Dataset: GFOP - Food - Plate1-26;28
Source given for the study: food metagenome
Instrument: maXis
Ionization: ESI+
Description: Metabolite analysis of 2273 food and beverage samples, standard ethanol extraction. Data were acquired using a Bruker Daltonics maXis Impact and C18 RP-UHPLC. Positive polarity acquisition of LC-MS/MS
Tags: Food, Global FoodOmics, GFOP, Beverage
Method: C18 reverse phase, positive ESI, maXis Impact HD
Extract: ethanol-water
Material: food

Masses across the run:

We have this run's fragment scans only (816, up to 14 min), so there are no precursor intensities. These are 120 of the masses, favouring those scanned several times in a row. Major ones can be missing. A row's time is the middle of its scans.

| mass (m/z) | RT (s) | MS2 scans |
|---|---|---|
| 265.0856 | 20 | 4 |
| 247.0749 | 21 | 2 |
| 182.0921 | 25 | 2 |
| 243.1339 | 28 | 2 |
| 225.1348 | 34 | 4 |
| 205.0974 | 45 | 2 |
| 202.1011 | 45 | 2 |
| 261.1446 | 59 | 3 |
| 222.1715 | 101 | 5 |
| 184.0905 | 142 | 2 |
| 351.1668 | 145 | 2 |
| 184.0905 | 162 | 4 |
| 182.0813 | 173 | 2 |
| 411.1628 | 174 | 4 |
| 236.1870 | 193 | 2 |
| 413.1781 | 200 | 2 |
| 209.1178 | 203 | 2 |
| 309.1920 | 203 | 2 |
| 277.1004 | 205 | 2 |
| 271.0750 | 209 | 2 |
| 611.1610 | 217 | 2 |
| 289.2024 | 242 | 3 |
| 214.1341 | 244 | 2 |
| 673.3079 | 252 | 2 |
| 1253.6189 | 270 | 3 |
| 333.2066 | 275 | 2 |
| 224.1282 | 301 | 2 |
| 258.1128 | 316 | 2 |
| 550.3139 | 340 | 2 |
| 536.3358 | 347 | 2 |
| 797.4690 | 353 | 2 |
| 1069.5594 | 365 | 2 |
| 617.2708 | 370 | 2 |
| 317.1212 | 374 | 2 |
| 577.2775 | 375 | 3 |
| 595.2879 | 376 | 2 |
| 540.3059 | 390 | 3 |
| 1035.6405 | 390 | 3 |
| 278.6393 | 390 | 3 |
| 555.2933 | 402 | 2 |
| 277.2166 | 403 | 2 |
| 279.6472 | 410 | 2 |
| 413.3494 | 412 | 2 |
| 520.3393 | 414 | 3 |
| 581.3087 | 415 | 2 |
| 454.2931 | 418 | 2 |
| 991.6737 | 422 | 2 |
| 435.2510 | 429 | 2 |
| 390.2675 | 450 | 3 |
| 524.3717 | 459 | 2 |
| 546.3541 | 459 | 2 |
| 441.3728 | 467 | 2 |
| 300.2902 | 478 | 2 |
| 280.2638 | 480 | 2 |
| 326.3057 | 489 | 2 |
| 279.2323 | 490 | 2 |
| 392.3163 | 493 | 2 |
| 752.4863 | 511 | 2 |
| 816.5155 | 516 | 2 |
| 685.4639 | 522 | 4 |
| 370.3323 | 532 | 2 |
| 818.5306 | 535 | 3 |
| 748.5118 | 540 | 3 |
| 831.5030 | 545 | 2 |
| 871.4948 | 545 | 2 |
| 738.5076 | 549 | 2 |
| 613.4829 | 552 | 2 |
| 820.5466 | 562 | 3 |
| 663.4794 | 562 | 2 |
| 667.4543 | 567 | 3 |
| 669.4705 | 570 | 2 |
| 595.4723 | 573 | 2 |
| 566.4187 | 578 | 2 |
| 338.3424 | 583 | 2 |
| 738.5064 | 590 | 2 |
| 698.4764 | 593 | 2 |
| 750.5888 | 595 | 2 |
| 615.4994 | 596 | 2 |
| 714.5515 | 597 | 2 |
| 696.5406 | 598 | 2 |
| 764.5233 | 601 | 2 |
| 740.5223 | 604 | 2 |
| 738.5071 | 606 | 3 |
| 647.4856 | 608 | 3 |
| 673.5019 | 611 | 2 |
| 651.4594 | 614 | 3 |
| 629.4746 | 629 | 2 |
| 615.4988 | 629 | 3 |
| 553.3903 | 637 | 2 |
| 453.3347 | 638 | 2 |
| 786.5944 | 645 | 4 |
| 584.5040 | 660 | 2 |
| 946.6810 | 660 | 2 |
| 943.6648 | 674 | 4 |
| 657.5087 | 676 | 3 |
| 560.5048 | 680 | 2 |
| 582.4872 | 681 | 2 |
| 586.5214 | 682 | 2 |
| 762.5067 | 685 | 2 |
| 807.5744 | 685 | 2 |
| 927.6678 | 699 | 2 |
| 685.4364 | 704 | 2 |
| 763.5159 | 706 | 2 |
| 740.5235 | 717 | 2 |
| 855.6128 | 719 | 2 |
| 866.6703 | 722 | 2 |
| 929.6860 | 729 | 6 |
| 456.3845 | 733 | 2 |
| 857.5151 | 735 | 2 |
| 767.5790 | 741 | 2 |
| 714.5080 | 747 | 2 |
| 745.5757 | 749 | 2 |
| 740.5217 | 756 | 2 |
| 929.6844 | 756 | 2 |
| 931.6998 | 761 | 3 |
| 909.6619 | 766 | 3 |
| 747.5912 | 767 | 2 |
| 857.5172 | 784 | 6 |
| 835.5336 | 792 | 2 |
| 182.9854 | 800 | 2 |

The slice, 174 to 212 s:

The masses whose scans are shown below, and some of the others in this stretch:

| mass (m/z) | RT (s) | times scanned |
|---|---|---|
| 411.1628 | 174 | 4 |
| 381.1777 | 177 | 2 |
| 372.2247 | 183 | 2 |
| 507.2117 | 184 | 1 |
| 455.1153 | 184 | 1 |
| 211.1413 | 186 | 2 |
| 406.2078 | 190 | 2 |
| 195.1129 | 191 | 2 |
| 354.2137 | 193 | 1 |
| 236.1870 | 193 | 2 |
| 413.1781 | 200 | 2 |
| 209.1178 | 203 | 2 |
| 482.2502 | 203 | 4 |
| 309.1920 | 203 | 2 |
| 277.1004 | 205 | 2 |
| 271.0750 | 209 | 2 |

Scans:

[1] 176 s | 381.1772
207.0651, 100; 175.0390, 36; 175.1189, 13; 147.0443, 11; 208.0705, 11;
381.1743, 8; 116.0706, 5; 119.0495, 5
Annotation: Likely formula C17H24N4O6 ([M+H]+, ion C17H25N4O6+). Confidence 1.00. Likely class: Carboxylic acids and derivatives.
Fragment ions:
116.0706 C5H10NO2+
119.0495 C8H7O+
147.0443 C9H7O2+
175.0390 C10H7O3+
175.1189 C6H15N4O2+
207.0651 C11H11O4+ (C6H14N4O2 lost)
381.1743 precursor
Chance of each structure for C17H24N4O6 [M+H]+:
COc1cc(C=CC(=O)NC(CCCNC(=N)N)C(=O)O)cc(OC)c1O (in silico): 0.13
other: 0.87

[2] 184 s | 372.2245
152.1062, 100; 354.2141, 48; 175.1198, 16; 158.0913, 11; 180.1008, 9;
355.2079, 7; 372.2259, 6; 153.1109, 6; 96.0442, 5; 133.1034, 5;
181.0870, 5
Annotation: Mass differences fit H2O to 354.2141.

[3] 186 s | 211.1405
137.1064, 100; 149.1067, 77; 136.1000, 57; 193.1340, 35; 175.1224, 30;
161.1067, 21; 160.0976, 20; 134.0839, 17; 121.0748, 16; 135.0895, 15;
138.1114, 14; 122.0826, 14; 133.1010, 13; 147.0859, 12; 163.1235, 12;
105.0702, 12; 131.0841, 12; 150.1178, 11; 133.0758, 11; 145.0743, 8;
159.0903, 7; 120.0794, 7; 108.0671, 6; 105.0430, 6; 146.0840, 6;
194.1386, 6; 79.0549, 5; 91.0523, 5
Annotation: No annotation.

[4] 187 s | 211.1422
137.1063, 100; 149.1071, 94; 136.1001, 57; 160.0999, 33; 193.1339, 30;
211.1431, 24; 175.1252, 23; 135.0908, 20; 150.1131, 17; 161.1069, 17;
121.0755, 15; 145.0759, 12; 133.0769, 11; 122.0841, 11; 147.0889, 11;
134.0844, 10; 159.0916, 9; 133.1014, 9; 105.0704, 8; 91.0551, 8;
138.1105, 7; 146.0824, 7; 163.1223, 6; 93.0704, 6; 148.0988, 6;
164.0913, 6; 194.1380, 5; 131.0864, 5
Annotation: Small ions: 149.1071 C9H13N2+, 121.0755 C7H9N2+.

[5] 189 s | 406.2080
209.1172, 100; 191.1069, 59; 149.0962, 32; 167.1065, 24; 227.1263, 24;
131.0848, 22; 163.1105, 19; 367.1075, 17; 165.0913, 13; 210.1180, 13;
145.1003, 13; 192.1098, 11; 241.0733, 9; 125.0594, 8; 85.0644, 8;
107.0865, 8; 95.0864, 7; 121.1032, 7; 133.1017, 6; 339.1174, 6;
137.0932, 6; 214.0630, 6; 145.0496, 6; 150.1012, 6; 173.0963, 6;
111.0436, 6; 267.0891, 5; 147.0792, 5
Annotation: Likely 12:4+3O fatty acyl hexoside, O=C(O)CC1CCC(=O)C1CC=CCCOC1OC(CO)C(O)C(O)C1O or a close isomer (C18H28O9, [M+NH4]+). Confidence 0.70.
Fragment ions:
85.0644 C5H9O+
95.0864 C7H11+
107.0865 C8H11+
111.0436 C6H7O2+
125.0594 C7H9O2+
131.0848 C10H11+
133.1017 C10H13+
145.0496 C6H9O4+
145.1003 C11H13+
149.0962 C10H13O+
165.0913 C10H13O2+
167.1065 C10H15O2+
173.0963 C12H13O+
191.1069 C12H15O2+
209.1172 C12H17O3+ (C6H15NO6 lost)
Chance of each structure for C18H28O9 [M+NH4]+:
12:4+3O fatty acyl hexoside, O=C(O)CC1CCC(=O)C1CC=CCCOC1OC(CO)C(O)C(O)C1O: 0.11
CC=CC(CC1C(=O)CCC1CC(=O)O)OC1OC(CO)C(O)C(O)C1O: 0.06
beta-Glucopyranosyl-11-hydroxyjasmonic acid, CC(C=CCC1C(=O)CCC1CC(=O)O)OC1OC(CO)C(O)C(O)C1O: 0.04
O=C(O)CC1CCC(=O)C1CC=CCCOC1C(CO)OC(O)C(O)C1O: 0.03
other: 0.76

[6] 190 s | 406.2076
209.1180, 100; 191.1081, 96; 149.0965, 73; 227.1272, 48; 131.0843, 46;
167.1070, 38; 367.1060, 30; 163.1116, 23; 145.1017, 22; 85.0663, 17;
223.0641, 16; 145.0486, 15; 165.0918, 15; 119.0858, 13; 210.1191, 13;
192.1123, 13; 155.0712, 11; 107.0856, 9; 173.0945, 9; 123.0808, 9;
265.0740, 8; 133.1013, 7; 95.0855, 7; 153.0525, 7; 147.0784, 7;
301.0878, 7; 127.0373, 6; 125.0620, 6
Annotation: Likely 12:4+3O fatty acyl hexoside, O=C(O)CC1CCC(=O)C1CC=CCCOC1OC(CO)C(O)C(O)C1O or a close isomer (C18H28O9, [M+NH4]+). Confidence 0.71.
Fragment ions:
95.0855 C7H11+
107.0856 C8H11+
119.0858 C9H11+
123.0808 C8H11O+
133.1013 C10H13+
145.0486 C6H9O4+
145.1017 C11H13+
149.0965 C10H13O+
155.0712 C8H11O3+
163.1116 C11H15O+
165.0918 C10H13O2+
167.1070 C10H15O2+
209.1180 C12H17O3+ (C6H15NO6 lost)
227.1272 C12H19O4+ (C6H13NO5 lost)
Chance of each structure for C18H28O9 [M+NH4]+:
12:4+3O fatty acyl hexoside, O=C(O)CC1CCC(=O)C1CC=CCCOC1OC(CO)C(O)C(O)C1O: 0.11
CC=CC(CC1C(=O)CCC1CC(=O)O)OC1OC(CO)C(O)C(O)C1O: 0.06
beta-Glucopyranosyl-11-hydroxyjasmonic acid, CC(C=CCC1C(=O)CCC1CC(=O)O)OC1OC(CO)C(O)C(O)C1O: 0.04
O=C(O)CC1CCC(=O)C1CC=CCCOC1C(CO)OC(O)C(O)C1O: 0.03
other: 0.76

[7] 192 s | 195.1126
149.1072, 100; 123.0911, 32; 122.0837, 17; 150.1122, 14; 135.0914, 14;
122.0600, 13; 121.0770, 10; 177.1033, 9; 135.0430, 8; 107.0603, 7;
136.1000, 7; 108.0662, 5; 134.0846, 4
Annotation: Likely formula C10H14N2O2 ([M+H]+, ion C10H15N2O2+). Confidence 0.95.
Fragment ions:
107.0603 C6H7N2+ (C4H8O2 lost)
121.0770 C7H9N2+ (C3H6O2 lost)
122.0600 C7H8NO+ (C3H7NO lost)
122.0837 C7H10N2+•
123.0911 C7H11N2+ (C3H4O2 lost)
135.0914 C8H11N2+ (C2H4O2 lost)
149.1072 C9H13N2+ (CH2O2 lost)
Chance of each structure for C10H14N2O2 [M+H]+:
4-(5,6-dimethylpyrazin-2-yl)butanoic acid, Cc1ncc(CCCC(=O)O)nc1C: 0.10
Cc1cnc(C)c(CCCC(=O)O)n1 (in silico): 0.07
Cc1cnc(CCCC(=O)O)c(C)n1 (in silico): 0.04
other: 0.79

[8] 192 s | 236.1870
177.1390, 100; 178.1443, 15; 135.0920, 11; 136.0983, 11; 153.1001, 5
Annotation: Tentative composition C12H22N5+. The call may need more than this one scan. Confidence 0.74.
Fragment ions:
135.0920 C8H11N2+ (C4H11N3 lost)
177.1390 C11H17N2+ (CH5N3 lost)

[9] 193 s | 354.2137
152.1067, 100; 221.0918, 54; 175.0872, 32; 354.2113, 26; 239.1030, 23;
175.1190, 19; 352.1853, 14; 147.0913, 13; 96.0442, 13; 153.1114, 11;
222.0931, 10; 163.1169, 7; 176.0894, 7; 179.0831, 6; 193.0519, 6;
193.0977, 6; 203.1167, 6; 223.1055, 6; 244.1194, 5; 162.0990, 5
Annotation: Formula candidates: C16H28N5O4+, score 0.28. Small ions: 152.1067 C9H14NO+, 147.0913 C9H11N2+, 96.0442 C5H6NO+.

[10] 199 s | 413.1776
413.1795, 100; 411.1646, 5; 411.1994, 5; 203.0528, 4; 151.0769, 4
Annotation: The ion is C18H30NaO9+. A better scan would help confirm this.

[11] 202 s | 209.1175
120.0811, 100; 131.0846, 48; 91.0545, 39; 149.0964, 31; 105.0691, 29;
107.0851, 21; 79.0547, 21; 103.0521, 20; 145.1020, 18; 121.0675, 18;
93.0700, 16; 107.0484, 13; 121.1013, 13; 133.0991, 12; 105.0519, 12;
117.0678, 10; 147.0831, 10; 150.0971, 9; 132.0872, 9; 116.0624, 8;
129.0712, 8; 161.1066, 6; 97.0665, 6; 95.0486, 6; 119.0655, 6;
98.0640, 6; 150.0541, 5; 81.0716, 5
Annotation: Mass differences fit C2H4O2 to 149.0964, CH2O2 + H2O to 145.1020. Small ions: 149.0964 C10H13O+, 121.1013 C9H13+, 107.0851 C8H11+, 93.0700 C7H9+, 91.0545 C7H7+, 79.0547 C6H7+.

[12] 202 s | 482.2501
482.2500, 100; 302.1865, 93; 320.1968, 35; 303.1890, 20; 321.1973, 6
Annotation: Mass differences fit C6H10O5 to 320.1968, C6H12O6 to 302.1865.

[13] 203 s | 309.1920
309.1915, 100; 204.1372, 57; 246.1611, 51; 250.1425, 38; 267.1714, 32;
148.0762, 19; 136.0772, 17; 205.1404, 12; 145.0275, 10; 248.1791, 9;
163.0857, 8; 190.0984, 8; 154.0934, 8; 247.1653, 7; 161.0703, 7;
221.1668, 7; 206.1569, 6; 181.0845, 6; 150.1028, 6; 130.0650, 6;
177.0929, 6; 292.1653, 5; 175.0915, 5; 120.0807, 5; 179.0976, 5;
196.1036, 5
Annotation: Tentative composition C15H25N4O3+. Confidence 0.54.
Fragment ions:
120.0807 C8H10N+ (C7H15N3O3 lost)
130.0650 C9H8N+ (C6H17N3O3 lost)
148.0762 C9H10NO+ (C6H15N3O2 lost)
150.1028 C8H12N3+ (C7H13NO3 lost)
161.0703 C9H9N2O+ (C6H16N2O2 lost)
163.0857 C9H11N2O+ (C6H14N2O2 lost)
181.0845 C8H11N3O2+•
190.0984 C10H12N3O+ (C5H13NO2 lost)
204.1372 C11H16N4+•
246.1611 C14H20N3O+ (CH5NO2 lost)
250.1425 C12H18N4O2+•
267.1714 C14H23N2O3+ (CH2N2 lost)
292.1653 C15H22N3O3+ (NH3 lost)
309.1915 precursor

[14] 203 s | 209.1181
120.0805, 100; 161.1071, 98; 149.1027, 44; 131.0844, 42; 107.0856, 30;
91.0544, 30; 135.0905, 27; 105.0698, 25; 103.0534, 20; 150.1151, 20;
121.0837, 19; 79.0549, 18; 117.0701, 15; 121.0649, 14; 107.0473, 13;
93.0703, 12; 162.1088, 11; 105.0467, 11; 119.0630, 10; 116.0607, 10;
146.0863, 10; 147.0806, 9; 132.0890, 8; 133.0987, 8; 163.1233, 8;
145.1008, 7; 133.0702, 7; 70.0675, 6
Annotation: Small ions: 163.1233 C10H15N2+, 145.1008 C11H13+, 121.0649 C8H9O+, 117.0701 C9H9+, 107.0856 C8H11+, 105.0698 C8H9+, 93.0703 C7H9+, 91.0544 C7H7+.

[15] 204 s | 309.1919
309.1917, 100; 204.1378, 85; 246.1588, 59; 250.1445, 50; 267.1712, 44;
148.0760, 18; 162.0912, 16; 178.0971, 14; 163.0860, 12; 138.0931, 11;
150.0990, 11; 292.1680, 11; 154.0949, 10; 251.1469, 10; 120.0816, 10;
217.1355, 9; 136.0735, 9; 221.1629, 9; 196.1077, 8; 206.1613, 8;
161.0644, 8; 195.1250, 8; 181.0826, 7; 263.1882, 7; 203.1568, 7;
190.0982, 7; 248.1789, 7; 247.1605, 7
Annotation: Tentative composition C15H25N4O3+. Confidence 0.54.
Fragment ions:
120.0816 C8H10N+ (C7H15N3O3 lost)
136.0735 C6H8N4+•
148.0760 C9H10NO+ (C6H15N3O2 lost)
162.0912 C10H12NO+ (C5H13N3O2 lost)
163.0860 C9H11N2O+ (C6H14N2O2 lost)
178.0971 C9H12N3O+ (C6H13NO2 lost)
190.0982 C10H12N3O+ (C5H13NO2 lost)
195.1250 C9H15N4O+ (C6H10O2 lost)
196.1077 C9H14N3O2+ (C6H11NO lost)
204.1378 C13H18NO+ (C2H7N3O2 lost)
250.1445 C14H20NO3+ (CH5N3 lost)
267.1712 C14H23N2O3+ (CH2N2 lost)
309.1917 precursor

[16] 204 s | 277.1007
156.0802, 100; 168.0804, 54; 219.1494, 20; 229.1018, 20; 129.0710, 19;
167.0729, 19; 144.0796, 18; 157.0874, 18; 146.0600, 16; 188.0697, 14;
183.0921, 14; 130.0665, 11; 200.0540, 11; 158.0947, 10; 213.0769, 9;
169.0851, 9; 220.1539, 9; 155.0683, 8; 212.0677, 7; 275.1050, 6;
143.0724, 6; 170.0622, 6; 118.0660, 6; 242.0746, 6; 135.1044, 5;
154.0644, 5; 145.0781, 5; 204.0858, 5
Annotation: Formula candidates: C14H17N2O2S+, score 0.25. Small ions: 156.0802 C11H10N+.

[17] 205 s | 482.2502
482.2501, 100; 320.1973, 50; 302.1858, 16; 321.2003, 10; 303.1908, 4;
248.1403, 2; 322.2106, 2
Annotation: Mass differences fit C6H10O5 to 320.1973, C6H12O6 to 302.1858.

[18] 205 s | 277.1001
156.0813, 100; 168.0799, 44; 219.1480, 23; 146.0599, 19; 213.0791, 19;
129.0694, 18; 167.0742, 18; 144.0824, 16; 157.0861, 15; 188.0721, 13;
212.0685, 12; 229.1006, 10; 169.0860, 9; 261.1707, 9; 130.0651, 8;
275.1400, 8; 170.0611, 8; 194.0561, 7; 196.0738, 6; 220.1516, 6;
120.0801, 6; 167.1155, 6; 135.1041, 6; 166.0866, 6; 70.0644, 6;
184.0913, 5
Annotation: Small ions: 166.0866 C9H12NO2+, 156.0813 C11H10N+, 130.0651 C9H8N+, 129.0694 C10H9+.

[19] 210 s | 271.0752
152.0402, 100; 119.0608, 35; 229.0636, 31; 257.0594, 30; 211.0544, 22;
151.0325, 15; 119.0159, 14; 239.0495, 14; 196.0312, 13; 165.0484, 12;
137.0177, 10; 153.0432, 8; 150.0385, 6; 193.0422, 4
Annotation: Likely formula C11H14N2O4S ([M+H]+, ion C11H15N2O4S+). Confidence 0.98.
Fragment ions:
119.0159 C4H7O2S+ (C7H8N2O2 lost)
119.0608 C7H7N2+ (C4H8O4S lost)
137.0177 C6H5N2S+ (C5H10O4 lost)
151.0325 C7H7N2S+ (C4H8O4 lost)
152.0402 C7H8N2S+•
165.0484 C8H9N2S+ (C3H6O4 lost)
193.0422 C9H9N2OS+ (C2H6O3 lost)
211.0544 C9H11N2O2S+ (C2H4O2 lost)
229.0636 C9H13N2O3S+ (C2H2O lost)
239.0495 C10H11N2O3S+ (CH4O lost)
257.0594 C10H13N2O4S+ (CH2 lost)
Chance of each structure for C11H14N2O4S [M+H]+:
COC(=O)c1cc(NC2CCS(=O)(=O)C2)ccn1: 0.09
COC(=O)c1ccc(NC(CSC)C(=O)O)cn1 (in silico): 0.03
other: 0.88

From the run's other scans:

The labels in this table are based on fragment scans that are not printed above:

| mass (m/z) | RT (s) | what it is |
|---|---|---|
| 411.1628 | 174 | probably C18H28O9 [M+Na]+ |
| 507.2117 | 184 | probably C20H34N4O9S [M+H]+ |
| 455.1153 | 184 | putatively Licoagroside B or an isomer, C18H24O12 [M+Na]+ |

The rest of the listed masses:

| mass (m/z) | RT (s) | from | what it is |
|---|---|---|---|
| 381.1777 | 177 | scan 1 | probably C17H24N4O6 [M+H]+ |
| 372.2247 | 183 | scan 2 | unknown |
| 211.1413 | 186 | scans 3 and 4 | unknown |
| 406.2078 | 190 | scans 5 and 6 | likely 12:4+3O fatty acyl hexoside or an isomer, C18H28O9 [M+NH4]+ |
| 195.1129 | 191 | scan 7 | probably C10H14N2O2 [M+H]+ |
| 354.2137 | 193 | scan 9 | unknown |
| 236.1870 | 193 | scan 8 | tentatively C12H22N5+ |
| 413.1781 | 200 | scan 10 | probably C18H30NaO9+ |
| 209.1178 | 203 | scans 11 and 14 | unknown |
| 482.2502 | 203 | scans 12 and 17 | unknown |
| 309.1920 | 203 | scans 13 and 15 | tentatively C15H25N4O3+ |
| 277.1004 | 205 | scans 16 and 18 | unknown |
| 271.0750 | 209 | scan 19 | probably C11H14N2O4S [M+H]+ |